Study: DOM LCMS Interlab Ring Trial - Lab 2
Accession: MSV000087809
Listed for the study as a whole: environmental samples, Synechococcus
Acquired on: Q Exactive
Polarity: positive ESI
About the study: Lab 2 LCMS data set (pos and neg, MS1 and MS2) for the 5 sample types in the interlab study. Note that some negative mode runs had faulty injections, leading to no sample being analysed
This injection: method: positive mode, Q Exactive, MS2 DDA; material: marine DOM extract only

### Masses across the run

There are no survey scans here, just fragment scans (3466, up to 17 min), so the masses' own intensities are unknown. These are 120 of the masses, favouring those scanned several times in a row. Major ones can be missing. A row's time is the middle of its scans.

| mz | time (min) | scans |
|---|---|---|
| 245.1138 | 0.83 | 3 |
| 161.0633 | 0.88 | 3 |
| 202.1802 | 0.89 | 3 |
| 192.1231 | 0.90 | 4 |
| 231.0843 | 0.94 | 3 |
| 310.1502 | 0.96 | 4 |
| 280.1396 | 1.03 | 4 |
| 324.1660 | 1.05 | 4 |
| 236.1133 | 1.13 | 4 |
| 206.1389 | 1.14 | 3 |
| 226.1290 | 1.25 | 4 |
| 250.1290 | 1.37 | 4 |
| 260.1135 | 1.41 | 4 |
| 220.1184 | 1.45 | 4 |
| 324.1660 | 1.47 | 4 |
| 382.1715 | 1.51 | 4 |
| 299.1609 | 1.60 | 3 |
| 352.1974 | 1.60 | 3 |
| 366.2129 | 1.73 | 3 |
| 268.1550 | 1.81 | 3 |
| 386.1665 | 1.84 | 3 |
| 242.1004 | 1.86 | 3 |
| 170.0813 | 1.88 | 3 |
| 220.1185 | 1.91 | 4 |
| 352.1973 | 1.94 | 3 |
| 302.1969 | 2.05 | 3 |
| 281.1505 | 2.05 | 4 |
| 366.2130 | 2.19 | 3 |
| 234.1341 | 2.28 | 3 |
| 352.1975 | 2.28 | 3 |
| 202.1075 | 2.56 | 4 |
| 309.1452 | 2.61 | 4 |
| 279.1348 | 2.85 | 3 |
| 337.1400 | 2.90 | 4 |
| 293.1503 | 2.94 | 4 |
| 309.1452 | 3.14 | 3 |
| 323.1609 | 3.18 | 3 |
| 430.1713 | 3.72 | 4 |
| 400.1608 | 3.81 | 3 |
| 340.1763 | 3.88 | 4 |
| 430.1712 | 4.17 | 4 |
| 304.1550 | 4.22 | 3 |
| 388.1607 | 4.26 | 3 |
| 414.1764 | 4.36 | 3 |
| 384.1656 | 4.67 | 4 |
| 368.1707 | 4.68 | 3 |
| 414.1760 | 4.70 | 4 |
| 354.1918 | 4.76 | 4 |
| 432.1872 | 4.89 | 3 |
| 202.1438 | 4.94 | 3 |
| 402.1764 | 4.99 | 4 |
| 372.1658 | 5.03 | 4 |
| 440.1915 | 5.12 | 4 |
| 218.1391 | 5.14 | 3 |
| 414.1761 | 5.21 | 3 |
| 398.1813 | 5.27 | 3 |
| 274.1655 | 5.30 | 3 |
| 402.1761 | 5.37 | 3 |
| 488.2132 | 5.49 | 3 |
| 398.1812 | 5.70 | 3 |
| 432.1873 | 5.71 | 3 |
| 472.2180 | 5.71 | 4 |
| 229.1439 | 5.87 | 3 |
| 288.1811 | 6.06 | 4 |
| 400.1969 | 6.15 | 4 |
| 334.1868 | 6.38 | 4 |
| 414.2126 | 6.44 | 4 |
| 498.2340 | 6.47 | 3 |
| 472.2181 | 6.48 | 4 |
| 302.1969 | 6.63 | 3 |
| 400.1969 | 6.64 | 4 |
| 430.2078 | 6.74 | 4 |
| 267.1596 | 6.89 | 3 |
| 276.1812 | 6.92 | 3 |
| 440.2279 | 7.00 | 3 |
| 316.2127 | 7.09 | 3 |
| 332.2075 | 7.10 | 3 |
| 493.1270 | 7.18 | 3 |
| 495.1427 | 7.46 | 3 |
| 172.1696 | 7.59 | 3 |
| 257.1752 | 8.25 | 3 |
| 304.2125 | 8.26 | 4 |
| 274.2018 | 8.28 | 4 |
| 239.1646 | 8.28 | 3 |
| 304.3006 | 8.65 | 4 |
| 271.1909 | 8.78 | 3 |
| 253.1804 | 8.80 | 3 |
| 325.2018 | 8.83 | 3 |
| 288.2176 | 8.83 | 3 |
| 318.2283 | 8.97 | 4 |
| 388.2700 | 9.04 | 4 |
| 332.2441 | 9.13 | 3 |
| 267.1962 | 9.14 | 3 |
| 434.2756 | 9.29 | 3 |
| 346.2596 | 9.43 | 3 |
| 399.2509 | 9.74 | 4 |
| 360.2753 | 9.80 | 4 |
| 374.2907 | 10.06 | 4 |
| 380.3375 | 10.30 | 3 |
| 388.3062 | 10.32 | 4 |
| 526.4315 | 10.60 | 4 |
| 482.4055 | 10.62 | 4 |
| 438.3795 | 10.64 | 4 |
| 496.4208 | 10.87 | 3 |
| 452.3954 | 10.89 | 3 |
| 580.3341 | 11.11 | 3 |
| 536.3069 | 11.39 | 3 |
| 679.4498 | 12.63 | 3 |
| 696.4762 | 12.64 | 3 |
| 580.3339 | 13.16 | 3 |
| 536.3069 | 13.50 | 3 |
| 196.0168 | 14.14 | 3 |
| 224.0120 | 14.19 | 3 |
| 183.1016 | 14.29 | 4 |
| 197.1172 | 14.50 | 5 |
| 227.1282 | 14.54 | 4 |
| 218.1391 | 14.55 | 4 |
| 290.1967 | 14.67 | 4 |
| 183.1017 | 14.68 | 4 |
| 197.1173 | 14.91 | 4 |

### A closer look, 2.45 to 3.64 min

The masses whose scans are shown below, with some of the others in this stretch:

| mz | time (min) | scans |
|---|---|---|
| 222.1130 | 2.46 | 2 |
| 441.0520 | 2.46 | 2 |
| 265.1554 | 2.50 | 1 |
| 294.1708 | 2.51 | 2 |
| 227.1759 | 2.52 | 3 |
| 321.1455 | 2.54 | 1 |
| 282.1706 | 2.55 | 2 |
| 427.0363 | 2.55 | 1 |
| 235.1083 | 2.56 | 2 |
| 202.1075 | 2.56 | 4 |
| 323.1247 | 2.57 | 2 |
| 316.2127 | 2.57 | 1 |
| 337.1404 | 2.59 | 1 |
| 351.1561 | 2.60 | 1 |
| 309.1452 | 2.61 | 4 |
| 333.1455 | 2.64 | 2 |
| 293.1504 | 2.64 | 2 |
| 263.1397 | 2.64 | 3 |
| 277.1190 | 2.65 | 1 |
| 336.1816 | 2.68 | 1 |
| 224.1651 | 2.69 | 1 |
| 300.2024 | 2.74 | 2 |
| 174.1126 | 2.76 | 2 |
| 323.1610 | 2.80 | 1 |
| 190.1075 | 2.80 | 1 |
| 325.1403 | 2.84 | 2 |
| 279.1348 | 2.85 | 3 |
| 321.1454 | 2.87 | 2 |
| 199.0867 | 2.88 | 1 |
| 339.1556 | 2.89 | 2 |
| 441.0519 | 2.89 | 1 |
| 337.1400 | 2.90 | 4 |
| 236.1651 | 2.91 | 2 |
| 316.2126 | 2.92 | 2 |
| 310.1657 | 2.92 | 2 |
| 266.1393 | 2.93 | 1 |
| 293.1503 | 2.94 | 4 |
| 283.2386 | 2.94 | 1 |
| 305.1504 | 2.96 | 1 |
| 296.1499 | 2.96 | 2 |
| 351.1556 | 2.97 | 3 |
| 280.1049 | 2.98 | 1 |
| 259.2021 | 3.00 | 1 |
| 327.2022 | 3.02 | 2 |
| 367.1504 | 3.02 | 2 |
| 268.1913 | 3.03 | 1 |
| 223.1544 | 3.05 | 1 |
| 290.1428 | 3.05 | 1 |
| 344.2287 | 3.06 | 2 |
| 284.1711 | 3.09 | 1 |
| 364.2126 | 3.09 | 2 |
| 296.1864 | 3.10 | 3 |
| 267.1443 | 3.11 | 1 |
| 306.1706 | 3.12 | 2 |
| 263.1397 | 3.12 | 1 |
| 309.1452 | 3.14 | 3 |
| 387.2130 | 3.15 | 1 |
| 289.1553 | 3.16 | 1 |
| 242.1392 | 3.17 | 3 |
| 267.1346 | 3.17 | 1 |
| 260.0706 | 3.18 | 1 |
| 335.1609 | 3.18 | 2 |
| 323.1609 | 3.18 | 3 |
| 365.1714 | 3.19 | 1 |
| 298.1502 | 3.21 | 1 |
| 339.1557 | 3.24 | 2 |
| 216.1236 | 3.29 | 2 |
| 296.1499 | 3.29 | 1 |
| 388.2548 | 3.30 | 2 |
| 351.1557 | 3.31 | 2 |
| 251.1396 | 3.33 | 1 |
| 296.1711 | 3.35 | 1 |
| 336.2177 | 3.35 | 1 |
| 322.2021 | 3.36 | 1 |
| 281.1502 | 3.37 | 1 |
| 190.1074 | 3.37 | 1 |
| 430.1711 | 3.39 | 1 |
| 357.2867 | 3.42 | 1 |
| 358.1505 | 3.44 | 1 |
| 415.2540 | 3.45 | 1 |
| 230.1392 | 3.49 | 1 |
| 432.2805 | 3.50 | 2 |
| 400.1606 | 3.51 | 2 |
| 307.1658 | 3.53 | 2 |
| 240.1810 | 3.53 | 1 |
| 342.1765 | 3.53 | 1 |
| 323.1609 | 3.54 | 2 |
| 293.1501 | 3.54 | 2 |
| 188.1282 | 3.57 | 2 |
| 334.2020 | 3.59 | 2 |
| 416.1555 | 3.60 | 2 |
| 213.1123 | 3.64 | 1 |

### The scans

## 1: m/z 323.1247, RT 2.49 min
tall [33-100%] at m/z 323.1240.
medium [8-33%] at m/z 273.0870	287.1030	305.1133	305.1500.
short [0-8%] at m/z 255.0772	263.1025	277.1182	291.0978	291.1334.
Ion C15H19N2O6+, likely [M+H]+ of C15H18N2O6; structure open.
Peak formulas, by exact mass: 323.1240 = C15H19N2O6+ precursor; 305.1133 = C15H17N2O5+; 291.0978 = C14H15N2O5+; 287.1030 = C15H15N2O4+; 277.1182 = C14H17N2O4+; 273.0870 = C14H13N2O4+; 263.1025 = C13H15N2O4+; 255.0772 = C14H11N2O3+

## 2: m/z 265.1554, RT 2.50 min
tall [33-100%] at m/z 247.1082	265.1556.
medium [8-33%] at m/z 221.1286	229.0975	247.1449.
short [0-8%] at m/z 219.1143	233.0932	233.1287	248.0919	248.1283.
Ion formula probably C14H21N2O3+. This scan alone may not settle the call.

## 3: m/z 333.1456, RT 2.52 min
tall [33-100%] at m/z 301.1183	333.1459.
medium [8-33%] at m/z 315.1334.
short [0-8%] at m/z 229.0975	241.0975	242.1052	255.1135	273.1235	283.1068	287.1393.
Ion C17H21N2O5+, likely [M+H]+ of C17H20N2O5; structure open.
Peak formulas, by exact mass: 333.1459 = C17H21N2O5+ precursor; 315.1334 = C17H19N2O4+; 301.1183 = C16H17N2O4+; 287.1393 = C16H19N2O3+; 283.1068 = C16H15N2O3+; 273.1235 = C15H17N2O3+; 255.1135 = C15H15N2O2+; 242.1052 = C14H14N2O2+•; 241.0975 = C14H13N2O2+; 229.0975 = C13H13N2O2+

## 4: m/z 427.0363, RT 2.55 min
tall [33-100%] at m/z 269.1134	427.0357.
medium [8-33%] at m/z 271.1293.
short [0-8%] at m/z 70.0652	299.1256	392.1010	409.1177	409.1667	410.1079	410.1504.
By mass alone: 70.0652 C4H8N+.

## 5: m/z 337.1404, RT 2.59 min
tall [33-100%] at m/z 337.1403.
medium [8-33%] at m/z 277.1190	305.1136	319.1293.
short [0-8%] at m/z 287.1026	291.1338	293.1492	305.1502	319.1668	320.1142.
Ion formula probably C16H21N2O6+.
Peak formulas, by exact mass: 337.1403 = C16H21N2O6+ precursor; 320.1142 = C16H18NO6+; 319.1293 = C16H19N2O5+; 305.1136 = C15H17N2O5+; 293.1492 = C15H21N2O4+; 291.1338 = C15H19N2O4+; 287.1026 = C15H15N2O4+; 277.1190 = C14H17N2O4+

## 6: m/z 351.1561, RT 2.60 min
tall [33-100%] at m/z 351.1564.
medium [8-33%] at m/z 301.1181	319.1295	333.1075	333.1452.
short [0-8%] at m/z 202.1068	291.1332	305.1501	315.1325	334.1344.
Ion C17H23N2O6+, likely [M+H]+ of C17H22N2O6; structure open.
Peak formulas, by exact mass: 351.1564 = C17H23N2O6+ precursor; 333.1452 = C17H21N2O5+; 319.1295 = C16H19N2O5+; 305.1501 = C16H21N2O4+; 301.1181 = C16H17N2O4+; 291.1332 = C15H19N2O4+; 202.1068 = C9H16NO4+
Structure candidates for C17H22N2O6 [M+H]+, most likely first: 12% NC1C2C(CC(=O)O)OCC=C3CN4CCC1(C(=O)C(=O)O)C4CC32; 88% not listed

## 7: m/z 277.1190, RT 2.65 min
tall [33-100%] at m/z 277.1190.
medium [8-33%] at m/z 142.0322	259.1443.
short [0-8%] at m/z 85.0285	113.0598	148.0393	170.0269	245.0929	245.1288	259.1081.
Ion formula probably C14H17N2O4+. This spectrum alone may not be enough to confirm it.

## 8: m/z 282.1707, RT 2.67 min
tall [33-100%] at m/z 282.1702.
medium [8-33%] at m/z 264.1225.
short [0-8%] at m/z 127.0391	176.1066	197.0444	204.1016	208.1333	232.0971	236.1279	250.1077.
Ion C15H24NO4+, likely [M+H]+ of C15H23NO4; structure open.

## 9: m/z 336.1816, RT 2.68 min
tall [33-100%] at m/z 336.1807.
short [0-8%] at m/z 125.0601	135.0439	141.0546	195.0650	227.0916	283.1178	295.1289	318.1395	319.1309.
Ion formula probably C18H26NO5+.
Peak formulas, by exact mass: 336.1807 = C18H26NO5+ precursor; 227.0916 = C11H15O5+; 195.0650 = C10H11O4+; 141.0546 = C7H9O3+; 135.0439 = C8H7O2+; 125.0601 = C7H9O2+

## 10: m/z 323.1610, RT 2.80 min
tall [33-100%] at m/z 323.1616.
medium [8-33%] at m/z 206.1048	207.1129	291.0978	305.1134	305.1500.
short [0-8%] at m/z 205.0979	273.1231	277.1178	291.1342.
Ion formula probably C16H23N2O5+.
Peak formulas, by exact mass: 323.1616 = C16H23N2O5+ precursor; 305.1500 = C16H21N2O4+; 291.1342 = C15H19N2O4+; 277.1178 = C14H17N2O4+; 273.1231 = C15H17N2O3+; 207.1129 = C11H15N2O2+; 206.1048 = C11H14N2O2+•; 205.0979 = C11H13N2O2+

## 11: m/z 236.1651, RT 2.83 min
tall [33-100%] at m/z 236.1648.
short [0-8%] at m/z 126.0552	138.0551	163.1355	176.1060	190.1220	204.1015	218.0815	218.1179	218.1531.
Ion C14H22NO2+, likely [M+H]+ of C14H21NO2; structure open.

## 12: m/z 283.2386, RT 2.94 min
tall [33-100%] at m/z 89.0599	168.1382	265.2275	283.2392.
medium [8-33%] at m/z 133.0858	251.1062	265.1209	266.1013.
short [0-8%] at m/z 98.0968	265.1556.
Ion formula probably C16H31N2O2+. This spectrum alone may not be enough to confirm it.
Peak formulas, by exact mass: 283.2392 = C16H31N2O2+ precursor; 265.2275 = C16H29N2O+; 168.1382 = C10H18NO+; 98.0968 = C6H12N+
Structure candidates for C16H30N2O2 [M+H]+, most likely first: 24% CCC(=O)NCC1(C)CC(NC(=O)CC)CC(C)(C)C1; 76% not listed

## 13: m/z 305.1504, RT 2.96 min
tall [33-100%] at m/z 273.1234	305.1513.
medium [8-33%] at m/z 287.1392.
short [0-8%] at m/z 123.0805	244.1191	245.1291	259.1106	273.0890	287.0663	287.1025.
Composition C16H21N2O4+; not identified further.
Peak formulas, by exact mass: 305.1513 = C16H21N2O4+ precursor; 287.1392 = C16H19N2O3+; 273.1234 = C15H17N2O3+; 245.1291 = C14H17N2O2+

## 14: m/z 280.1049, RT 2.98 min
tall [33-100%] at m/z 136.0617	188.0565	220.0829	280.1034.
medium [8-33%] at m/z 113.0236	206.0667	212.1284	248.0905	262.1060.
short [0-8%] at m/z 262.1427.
Ion C11H14N5O4+, likely [M+H]+ of C11H13N5O4; structure open. Likely class: Carboxylic acids and derivatives.
Peak formulas, by exact mass: 280.1034 = C11H14N5O4+ precursor; 220.0829 = C9H10N5O2+; 206.0667 = C8H8N5O2+; 188.0565 = C8H6N5O+; 136.0617 = C5H6N5+; 113.0236 = C5H5O3+
Structure candidates for C11H13N5O4 [M+H]+, most likely first: 17% COC(=O)CC(Nc1ncnc2nc[nH]c12)C(=O)OC (in silico); 83% not listed

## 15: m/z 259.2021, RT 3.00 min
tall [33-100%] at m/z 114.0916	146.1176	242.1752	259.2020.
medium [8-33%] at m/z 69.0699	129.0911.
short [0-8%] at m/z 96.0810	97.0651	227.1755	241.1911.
Ion C13H27N2O3+, likely [M+H]+ of C13H26N2O3; structure open.
Peak formulas, by exact mass: 259.2020 = C13H27N2O3+ precursor; 242.1752 = C13H24NO3+; 227.1755 = C12H23N2O2+; 146.1176 = C7H16NO2+; 129.0911 = C7H13O2+; 114.0916 = C6H12NO+; 97.0651 = C6H9O+; 96.0810 = C6H10N+; 69.0699 = C5H9+
Structure candidates for C13H26N2O3 [M+H]+, most likely first: 21% methyl 6-(6-aminohexanoylamino)hexanoate, COC(=O)CCCCCNC(=O)CCCCCN (in silico); 79% not listed

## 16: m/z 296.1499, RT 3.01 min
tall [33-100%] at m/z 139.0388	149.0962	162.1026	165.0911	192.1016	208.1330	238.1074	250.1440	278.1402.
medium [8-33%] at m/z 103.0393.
Mass differences fit H2O to 278.1402, CH2O2 to 250.1440. By mass alone: 162.1026 C9H12N3+, 149.0962 C10H13O+, 139.0388 C7H7O3+, 103.0393 C4H7O3+.

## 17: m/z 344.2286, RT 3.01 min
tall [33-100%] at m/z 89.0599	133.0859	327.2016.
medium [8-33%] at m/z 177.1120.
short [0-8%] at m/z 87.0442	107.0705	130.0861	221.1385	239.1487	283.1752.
heptaethylene glycol, OCCOCCOCCOCCOCCOCCOCCO; C14H30O8, [M+NH4]+. No standard was run. Likely class: Organooxygen compounds.
Peak formulas, by exact mass: 327.2016 = C14H31O8+; 177.1120 = C8H17O4+; 133.0859 = C6H13O3+; 89.0599 = C4H9O2+
Structure candidates for C14H30O8 [M+NH4]+, most likely first: 96% heptaethylene glycol, OCCOCCOCCOCCOCCOCCOCCO; 4% not listed

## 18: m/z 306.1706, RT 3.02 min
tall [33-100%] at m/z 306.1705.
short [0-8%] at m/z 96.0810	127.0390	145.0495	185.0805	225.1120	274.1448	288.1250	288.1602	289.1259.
Ion C17H24NO4+, likely [M+H]+ of C17H23NO4; structure open.
Peak formulas, by exact mass: 306.1705 = C17H24NO4+ precursor; 288.1602 = C17H22NO3+; 274.1448 = C16H20NO3+; 225.1120 = C12H17O4+; 185.0805 = C9H13O4+; 145.0495 = C6H9O4+; 127.0390 = C6H7O3+; 96.0810 = C6H10N+

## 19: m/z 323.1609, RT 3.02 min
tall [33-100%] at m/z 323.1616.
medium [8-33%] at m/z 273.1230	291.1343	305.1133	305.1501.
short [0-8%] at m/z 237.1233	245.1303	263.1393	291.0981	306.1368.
Ion formula probably C16H23N2O5+.
Peak formulas, by exact mass: 323.1616 = C16H23N2O5+ precursor; 305.1501 = C16H21N2O4+; 291.1343 = C15H19N2O4+; 273.1230 = C15H17N2O3+; 263.1393 = C14H19N2O3+; 237.1233 = C12H17N2O3+

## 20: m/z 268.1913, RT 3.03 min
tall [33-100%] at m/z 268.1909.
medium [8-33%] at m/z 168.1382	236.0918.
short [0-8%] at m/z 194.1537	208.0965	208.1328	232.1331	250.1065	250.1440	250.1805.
Composition C15H26NO3+; not identified further.
Peak formulas, by exact mass: 268.1909 = C15H26NO3+ precursor; 250.1805 = C15H24NO2+; 208.1328 = C12H18NO2+; 194.1537 = C12H20NO+; 168.1382 = C10H18NO+

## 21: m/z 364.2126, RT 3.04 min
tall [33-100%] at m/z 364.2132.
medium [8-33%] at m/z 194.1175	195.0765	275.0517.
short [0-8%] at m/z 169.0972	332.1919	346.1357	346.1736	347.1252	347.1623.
Ion formula probably C20H30NO5+. This scan alone may not settle the call.

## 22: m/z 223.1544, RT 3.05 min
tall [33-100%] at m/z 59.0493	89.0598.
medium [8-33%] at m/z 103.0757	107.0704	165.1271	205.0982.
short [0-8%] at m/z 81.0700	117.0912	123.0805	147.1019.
Ion C10H23O5+, likely [M+H]+ of C10H22O5; structure open.
Peak formulas, by exact mass: 147.1019 = C7H15O3+; 117.0912 = C6H13O2+; 107.0704 = C4H11O3+; 103.0757 = C5H11O2+; 89.0598 = C4H9O2+; 81.0700 = C6H9+; 59.0493 = C3H7O+

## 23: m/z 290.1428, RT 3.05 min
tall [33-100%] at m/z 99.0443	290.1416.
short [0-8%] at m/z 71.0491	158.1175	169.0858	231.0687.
Composition C13H24NO4S+; not identified further.
Peak formulas, by exact mass: 290.1416 = C13H24NO4S+ precursor; 231.0687 = C10H15O4S+; 99.0443 = C5H7O2+

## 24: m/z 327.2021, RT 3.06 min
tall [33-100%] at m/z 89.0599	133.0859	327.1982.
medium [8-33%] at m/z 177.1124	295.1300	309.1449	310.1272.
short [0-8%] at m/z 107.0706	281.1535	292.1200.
Comes out with scan 17, and together they fit one molecule, C14H30O8, as [M+NH4]+ there and [M+H]+ here. [M+H]+ of C14H30O8; a weak lead is heptaethylene glycol, OCCOCCOCCOCCOCCOCCOCCO or something close to it.
Peak formulas, by exact mass: 327.1982 = C14H31O8+ precursor; 177.1124 = C8H17O4+; 133.0859 = C6H13O3+; 107.0706 = C4H11O3+; 89.0599 = C4H9O2+
Structure candidates for C14H30O8 [M+H]+, most likely first: 13% heptaethylene glycol, OCCOCCOCCOCCOCCOCCOCCO; 87% not listed

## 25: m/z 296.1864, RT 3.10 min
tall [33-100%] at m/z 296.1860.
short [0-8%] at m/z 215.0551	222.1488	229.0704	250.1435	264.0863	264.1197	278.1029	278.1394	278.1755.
Ion formula probably C16H26NO4+.
Peak formulas, by exact mass: 296.1860 = C16H26NO4+ precursor; 278.1755 = C16H24NO3+; 250.1435 = C14H20NO3+; 222.1488 = C13H20NO2+

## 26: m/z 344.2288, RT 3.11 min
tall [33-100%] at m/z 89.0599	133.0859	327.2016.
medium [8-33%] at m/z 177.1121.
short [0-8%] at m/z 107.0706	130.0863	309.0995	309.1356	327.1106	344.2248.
[M+NH4]+ of C14H30O8; probably heptaethylene glycol, OCCOCCOCCOCCOCCOCCOCCO or a near isomer.
Peak formulas, by exact mass: 344.2248 = C14H34NO8+ precursor; 327.2016 = C14H31O8+; 177.1121 = C8H17O4+; 133.0859 = C6H13O3+; 107.0706 = C4H11O3+; 89.0599 = C4H9O2+
Structure candidates for C14H30O8 [M+NH4]+, most likely first: 14% heptaethylene glycol, OCCOCCOCCOCCOCCOCCOCCO; 86% not listed

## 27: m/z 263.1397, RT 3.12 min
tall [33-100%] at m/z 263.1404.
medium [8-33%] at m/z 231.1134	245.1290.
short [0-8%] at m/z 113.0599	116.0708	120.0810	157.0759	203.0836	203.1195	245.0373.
Ion C14H19N2O3+, likely [M+H]+ of C14H18N2O3; structure open.
Peak formulas, by exact mass: 263.1404 = C14H19N2O3+ precursor; 245.1290 = C14H17N2O2+; 231.1134 = C13H15N2O2+; 157.0759 = C10H9N2+; 120.0810 = C8H10N+; 116.0708 = C5H10NO2+; 113.0599 = C6H9O2+

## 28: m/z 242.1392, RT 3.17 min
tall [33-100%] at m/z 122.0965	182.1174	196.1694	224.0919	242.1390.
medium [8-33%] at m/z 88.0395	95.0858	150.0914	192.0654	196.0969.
[M+H]+ of C12H19NO4; best candidate, uncertain: C=C(C)C1CNC(C(=O)OC)C1CC(=O)OC. Likely class: Carboxylic acids and derivatives.
Peak formulas, by exact mass: 242.1390 = C12H20NO4+ precursor; 196.0969 = C10H14NO3+; 182.1174 = C10H16NO2+; 150.0914 = C9H12NO+; 122.0965 = C8H12N+; 95.0858 = C7H11+; 88.0395 = C3H6NO2+
Structure candidates for C12H19NO4 [M+H]+, most likely first: 59% C=C(C)C1CNC(C(=O)OC)C1CC(=O)OC; 41% not listed

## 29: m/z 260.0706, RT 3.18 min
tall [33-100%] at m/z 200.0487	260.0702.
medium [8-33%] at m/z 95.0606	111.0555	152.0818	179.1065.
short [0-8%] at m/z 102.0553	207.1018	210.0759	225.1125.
Ion C9H14N3O4S+, likely [M+H]+ of C9H13N3O4S; structure open.
Peak formulas, by exact mass: 260.0702 = C9H14N3O4S+ precursor; 200.0487 = C7H10N3O2S+; 152.0818 = C7H10N3O+; 111.0555 = C5H7N2O+; 102.0553 = C4H8NO2+; 95.0606 = C5H7N2+

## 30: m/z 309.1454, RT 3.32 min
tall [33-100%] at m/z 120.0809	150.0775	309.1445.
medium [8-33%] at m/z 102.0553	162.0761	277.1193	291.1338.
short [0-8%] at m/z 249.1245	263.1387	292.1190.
Ion formula probably C15H21N2O5+.

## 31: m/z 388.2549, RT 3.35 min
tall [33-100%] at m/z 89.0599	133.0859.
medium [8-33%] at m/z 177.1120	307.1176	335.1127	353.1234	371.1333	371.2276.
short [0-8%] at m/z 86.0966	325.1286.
[M+NH4]+ of C16H34O9; best candidate, uncertain: Octaethylene glycol, OCCOCCOCCOCCOCCOCCOCCOCCO.
Peak formulas, by exact mass: 371.2276 = C16H35O9+; 177.1120 = C8H17O4+; 133.0859 = C6H13O3+; 89.0599 = C4H9O2+
Structure candidates for C16H34O9 [M+NH4]+, most likely first: 60% Octaethylene glycol, OCCOCCOCCOCCOCCOCCOCCOCCO; 40% not listed

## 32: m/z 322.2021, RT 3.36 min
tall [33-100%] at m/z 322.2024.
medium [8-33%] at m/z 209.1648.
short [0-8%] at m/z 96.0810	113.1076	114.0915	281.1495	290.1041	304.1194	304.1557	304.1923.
Ion formula probably C18H28NO4+. This scan alone may not settle the call.

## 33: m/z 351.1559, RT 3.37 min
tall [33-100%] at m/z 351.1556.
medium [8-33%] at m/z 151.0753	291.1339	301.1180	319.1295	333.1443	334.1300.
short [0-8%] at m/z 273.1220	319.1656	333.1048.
Ion formula probably C17H23N2O6+. This scan alone may not settle the call.
Peak formulas, by exact mass: 351.1556 = C17H23N2O6+ precursor; 334.1300 = C17H20NO6+; 333.1443 = C17H21N2O5+; 319.1295 = C16H19N2O5+; 301.1180 = C16H17N2O4+; 291.1339 = C15H19N2O4+; 151.0753 = C9H11O2+

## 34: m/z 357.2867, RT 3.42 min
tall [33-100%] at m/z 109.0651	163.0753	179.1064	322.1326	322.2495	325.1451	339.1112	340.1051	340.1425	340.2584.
Ion formula probably C18H37N4O3+. Another ion of the same compound would help confirm this.
Peak formulas, by exact mass: 340.2584 = C18H34N3O3+; 322.2495 = C18H32N3O2+; 179.1064 = C11H15O2+; 163.0753 = C10H11O2+; 109.0651 = C7H9O+

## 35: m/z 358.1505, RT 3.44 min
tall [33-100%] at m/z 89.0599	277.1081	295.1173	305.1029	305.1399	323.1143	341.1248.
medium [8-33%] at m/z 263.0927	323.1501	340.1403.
Composition C16H24NO8+; not identified further.
Peak formulas, by exact mass: 340.1403 = C16H22NO7+; 305.1029 = C16H17O6+; 295.1173 = C15H19O6+; 277.1081 = C15H17O5+; 89.0599 = C4H9O2+

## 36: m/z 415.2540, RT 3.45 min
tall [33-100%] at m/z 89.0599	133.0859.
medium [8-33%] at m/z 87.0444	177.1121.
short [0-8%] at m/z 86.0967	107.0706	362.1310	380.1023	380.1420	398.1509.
Likely Nonaethylene glycol, OCCOCCOCCOCCOCCOCCOCCOCCOCCO (C18H38O10, [M+H]+).
Peak formulas, by exact mass: 177.1121 = C8H17O4+; 133.0859 = C6H13O3+; 107.0706 = C4H11O3+; 89.0599 = C4H9O2+; 87.0444 = C4H7O2+
Structure candidates for C18H38O10 [M+H]+, most likely first: 89% Nonaethylene glycol, OCCOCCOCCOCCOCCOCCOCCOCCOCCO; 11% not listed

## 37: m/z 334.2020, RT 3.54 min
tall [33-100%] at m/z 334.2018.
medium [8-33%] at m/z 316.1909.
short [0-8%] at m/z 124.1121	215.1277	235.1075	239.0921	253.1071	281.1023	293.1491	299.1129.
Ion C19H28NO4+, likely [M+H]+ of C19H27NO4; structure open.
Peak formulas, by exact mass: 334.2018 = C19H28NO4+ precursor; 316.1909 = C19H26NO3+; 215.1277 = C11H19O4+; 124.1121 = C8H14N+
Structure candidates for C19H27NO4 [M+H]+, most likely first: 46% Drotebanol, COc1ccc2c(c1OC)C13CCN(C)C(C2)C1(O)CCC(O)C3; 54% not listed

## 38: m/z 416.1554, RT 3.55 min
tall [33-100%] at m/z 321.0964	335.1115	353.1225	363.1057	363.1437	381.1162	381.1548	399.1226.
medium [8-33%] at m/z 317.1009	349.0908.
Ion C18H26NO10+, likely [M+NH4]+ of C18H22O10; structure open.
Peak formulas, by exact mass: 353.1225 = C17H21O8+; 349.0908 = C17H17O8+; 335.1115 = C17H19O7+; 321.0964 = C16H17O7+; 317.1009 = C17H17O6+

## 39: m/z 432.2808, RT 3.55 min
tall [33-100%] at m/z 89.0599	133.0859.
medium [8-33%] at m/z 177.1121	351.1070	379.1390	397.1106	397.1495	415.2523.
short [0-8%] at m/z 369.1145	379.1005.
Elutes with scan 36, and the two masses fit one molecule, C18H38O10, as [M+H]+ there and [M+NH4]+ here. So this ion is probably C18H42NO10+.
Peak formulas, by exact mass: 415.2523 = C18H39O10+; 177.1121 = C8H17O4+; 133.0859 = C6H13O3+; 89.0599 = C4H9O2+

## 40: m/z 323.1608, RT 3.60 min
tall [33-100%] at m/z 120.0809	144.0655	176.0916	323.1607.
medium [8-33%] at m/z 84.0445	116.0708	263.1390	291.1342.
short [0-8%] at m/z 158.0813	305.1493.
[M+H]+ of C16H22N2O5; probably COC(=O)CCC(NC(=O)C(N)Cc1ccccc1)C(=O)OC or a near isomer.
Peak formulas, by exact mass: 323.1607 = C16H23N2O5+ precursor; 305.1493 = C16H21N2O4+; 291.1342 = C15H19N2O4+; 263.1390 = C14H19N2O3+; 176.0916 = C7H14NO4+; 158.0813 = C7H12NO3+; 144.0655 = C6H10NO3+; 120.0809 = C8H10N+; 116.0708 = C5H10NO2+; 84.0445 = C4H6NO+

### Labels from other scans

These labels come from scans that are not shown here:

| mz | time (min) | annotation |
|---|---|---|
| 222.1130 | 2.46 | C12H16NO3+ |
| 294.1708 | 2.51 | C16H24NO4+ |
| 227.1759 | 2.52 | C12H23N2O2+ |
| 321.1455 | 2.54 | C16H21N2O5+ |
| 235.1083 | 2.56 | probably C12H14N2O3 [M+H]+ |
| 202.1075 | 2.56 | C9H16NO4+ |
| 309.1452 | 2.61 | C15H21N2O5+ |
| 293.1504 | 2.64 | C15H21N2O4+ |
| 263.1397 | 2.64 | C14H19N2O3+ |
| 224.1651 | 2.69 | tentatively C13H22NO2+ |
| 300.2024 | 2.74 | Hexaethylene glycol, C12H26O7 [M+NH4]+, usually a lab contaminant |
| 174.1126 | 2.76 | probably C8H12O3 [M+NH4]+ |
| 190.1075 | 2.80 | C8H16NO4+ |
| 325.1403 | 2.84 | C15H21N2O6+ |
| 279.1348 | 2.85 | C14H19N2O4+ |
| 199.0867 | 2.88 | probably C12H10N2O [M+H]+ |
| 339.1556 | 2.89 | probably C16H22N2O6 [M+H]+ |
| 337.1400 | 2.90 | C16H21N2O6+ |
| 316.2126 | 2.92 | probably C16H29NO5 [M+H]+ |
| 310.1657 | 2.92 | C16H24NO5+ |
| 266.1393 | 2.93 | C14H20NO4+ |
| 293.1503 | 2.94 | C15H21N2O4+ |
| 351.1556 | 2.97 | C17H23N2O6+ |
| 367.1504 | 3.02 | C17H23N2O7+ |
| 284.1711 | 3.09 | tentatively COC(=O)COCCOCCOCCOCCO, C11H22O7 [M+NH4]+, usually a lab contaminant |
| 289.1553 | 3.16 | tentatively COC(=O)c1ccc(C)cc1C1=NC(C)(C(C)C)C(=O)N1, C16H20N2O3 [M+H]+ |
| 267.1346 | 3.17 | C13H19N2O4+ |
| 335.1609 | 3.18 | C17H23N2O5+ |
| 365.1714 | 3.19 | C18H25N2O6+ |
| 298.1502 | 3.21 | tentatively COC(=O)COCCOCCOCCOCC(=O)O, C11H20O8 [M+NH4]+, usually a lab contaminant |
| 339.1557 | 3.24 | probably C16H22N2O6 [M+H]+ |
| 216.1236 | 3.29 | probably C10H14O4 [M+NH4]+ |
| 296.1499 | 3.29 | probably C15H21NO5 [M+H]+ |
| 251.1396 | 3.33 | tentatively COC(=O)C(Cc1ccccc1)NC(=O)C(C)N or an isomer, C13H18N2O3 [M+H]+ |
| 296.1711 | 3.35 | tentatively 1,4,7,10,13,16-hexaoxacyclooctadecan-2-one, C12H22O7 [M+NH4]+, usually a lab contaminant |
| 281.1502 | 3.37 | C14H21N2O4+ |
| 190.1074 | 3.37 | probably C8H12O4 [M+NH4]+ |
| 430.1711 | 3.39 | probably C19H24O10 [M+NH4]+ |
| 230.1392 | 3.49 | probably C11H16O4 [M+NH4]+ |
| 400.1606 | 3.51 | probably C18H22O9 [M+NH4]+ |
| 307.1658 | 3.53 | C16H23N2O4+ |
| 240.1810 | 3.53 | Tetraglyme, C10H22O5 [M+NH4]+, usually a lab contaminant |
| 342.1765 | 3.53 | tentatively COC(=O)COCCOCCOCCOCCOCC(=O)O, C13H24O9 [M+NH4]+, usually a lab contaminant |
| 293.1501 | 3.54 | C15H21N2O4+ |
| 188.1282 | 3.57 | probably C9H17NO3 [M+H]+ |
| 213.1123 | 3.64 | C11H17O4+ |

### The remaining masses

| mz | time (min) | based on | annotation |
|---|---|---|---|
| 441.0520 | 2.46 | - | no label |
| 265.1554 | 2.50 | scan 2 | tentatively C14H21N2O3+ |
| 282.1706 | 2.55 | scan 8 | probably C15H23NO4 [M+H]+ |
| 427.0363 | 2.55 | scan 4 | no label |
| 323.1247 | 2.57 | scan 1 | probably C15H18N2O6 [M+H]+ |
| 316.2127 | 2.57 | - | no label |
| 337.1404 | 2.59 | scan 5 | tentatively C16H21N2O6+ |
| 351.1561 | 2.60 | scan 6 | probably C17H22N2O6 [M+H]+ |
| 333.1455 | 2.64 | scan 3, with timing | probably [M+H-H2O]+ of the molecule that gives 351.1561 (C17H22N2O6) |
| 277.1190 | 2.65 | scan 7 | tentatively C14H17N2O4+ |
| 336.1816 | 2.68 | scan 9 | tentatively C18H26NO5+ |
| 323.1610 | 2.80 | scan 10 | tentatively C16H23N2O5+ |
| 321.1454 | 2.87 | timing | probably [M+H-H2O]+ of the molecule that gives 339.1556 (C16H22N2O6) |
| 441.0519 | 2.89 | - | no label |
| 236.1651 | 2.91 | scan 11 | probably C14H21NO2 [M+H]+ |
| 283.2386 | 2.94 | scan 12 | tentatively C16H31N2O2+ |
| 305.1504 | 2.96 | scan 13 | C16H21N2O4+ |
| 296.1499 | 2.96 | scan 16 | no label |
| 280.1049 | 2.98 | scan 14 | probably C11H13N5O4 [M+H]+ |
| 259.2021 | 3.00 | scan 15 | probably C13H26N2O3 [M+H]+ |
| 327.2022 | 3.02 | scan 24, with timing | probably [M+H]+ of the molecule that gives 344.2287 (heptaethylene glycol), usually a lab contaminant |
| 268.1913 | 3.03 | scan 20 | C15H26NO3+ |
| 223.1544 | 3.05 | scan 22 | probably C10H22O5 [M+H]+ |
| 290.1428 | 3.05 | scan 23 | C13H24NO4S+ |
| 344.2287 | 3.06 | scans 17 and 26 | heptaethylene glycol, C14H30O8 [M+NH4]+, usually a lab contaminant |
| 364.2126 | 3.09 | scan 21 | tentatively C20H30NO5+ |
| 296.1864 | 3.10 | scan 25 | tentatively C16H26NO4+ |
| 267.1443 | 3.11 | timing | probably [M+H]+ of the molecule that gives 284.1711 (tentatively COC(=O)COCCOCCOCCOCCO), usually a lab contaminant |
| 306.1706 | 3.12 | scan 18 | probably C17H23NO4 [M+H]+ |
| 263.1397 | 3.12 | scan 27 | probably C14H18N2O3 [M+H]+ |
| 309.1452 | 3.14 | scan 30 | tentatively C15H21N2O5+ |
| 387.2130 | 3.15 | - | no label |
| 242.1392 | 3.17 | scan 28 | tentatively C=C(C)C1CNC(C(=O)OC)C1CC(=O)OC, C12H19NO4 [M+H]+ |
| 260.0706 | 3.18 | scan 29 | probably C9H13N3O4S [M+H]+ |
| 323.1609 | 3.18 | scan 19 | tentatively C16H23N2O5+ |
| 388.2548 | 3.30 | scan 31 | tentatively Octaethylene glycol, C16H34O9 [M+NH4]+, usually a lab contaminant |
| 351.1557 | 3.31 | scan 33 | tentatively C17H23N2O6+ |
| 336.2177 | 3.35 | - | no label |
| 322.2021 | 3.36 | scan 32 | tentatively C18H28NO4+ |
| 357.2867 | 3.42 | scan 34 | tentatively C18H37N4O3+ |
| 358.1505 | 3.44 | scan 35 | C16H24NO8+ |
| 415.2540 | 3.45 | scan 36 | likely Nonaethylene glycol, C18H38O10 [M+H]+, usually a lab contaminant |
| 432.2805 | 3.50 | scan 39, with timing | probably [M+NH4]+ of the molecule that gives 415.2540 (likely Nonaethylene glycol), usually a lab contaminant |
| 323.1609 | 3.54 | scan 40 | likely COC(=O)CCC(NC(=O)C(N)Cc1ccccc1)C(=O)OC or an isomer, C16H22N2O5 [M+H]+ |
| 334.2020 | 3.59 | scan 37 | probably C19H27NO4 [M+H]+ |
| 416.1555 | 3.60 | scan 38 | probably C18H22O10 [M+NH4]+ |

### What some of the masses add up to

- At 2.60 min, 2 masses probably come from one molecule, C17H22N2O6: 351.1561 [M+H]+ and 333.1455 [M+H-H2O]+.
- At 2.89 min, 2 masses probably come from one molecule, C16H22N2O6: 339.1556 [M+H]+ and 321.1454 [M+H-H2O]+.
- At 3.06 min, 2 masses probably come from one molecule, heptaethylene glycol (C14H30O8), usually a lab contaminant: 344.2287 [M+NH4]+ and 327.2022 [M+H]+.
- At 3.09 min, 2 masses probably come from one molecule, tentatively COC(=O)COCCOCCOCCOCCO (C11H22O7), usually a lab contaminant: 284.1711 [M+NH4]+ and 267.1443 [M+H]+.
- At 3.45 min, 2 masses probably come from one molecule, likely Nonaethylene glycol (C18H38O10), usually a lab contaminant: 415.2540 [M+H]+ and 432.2805 [M+NH4]+.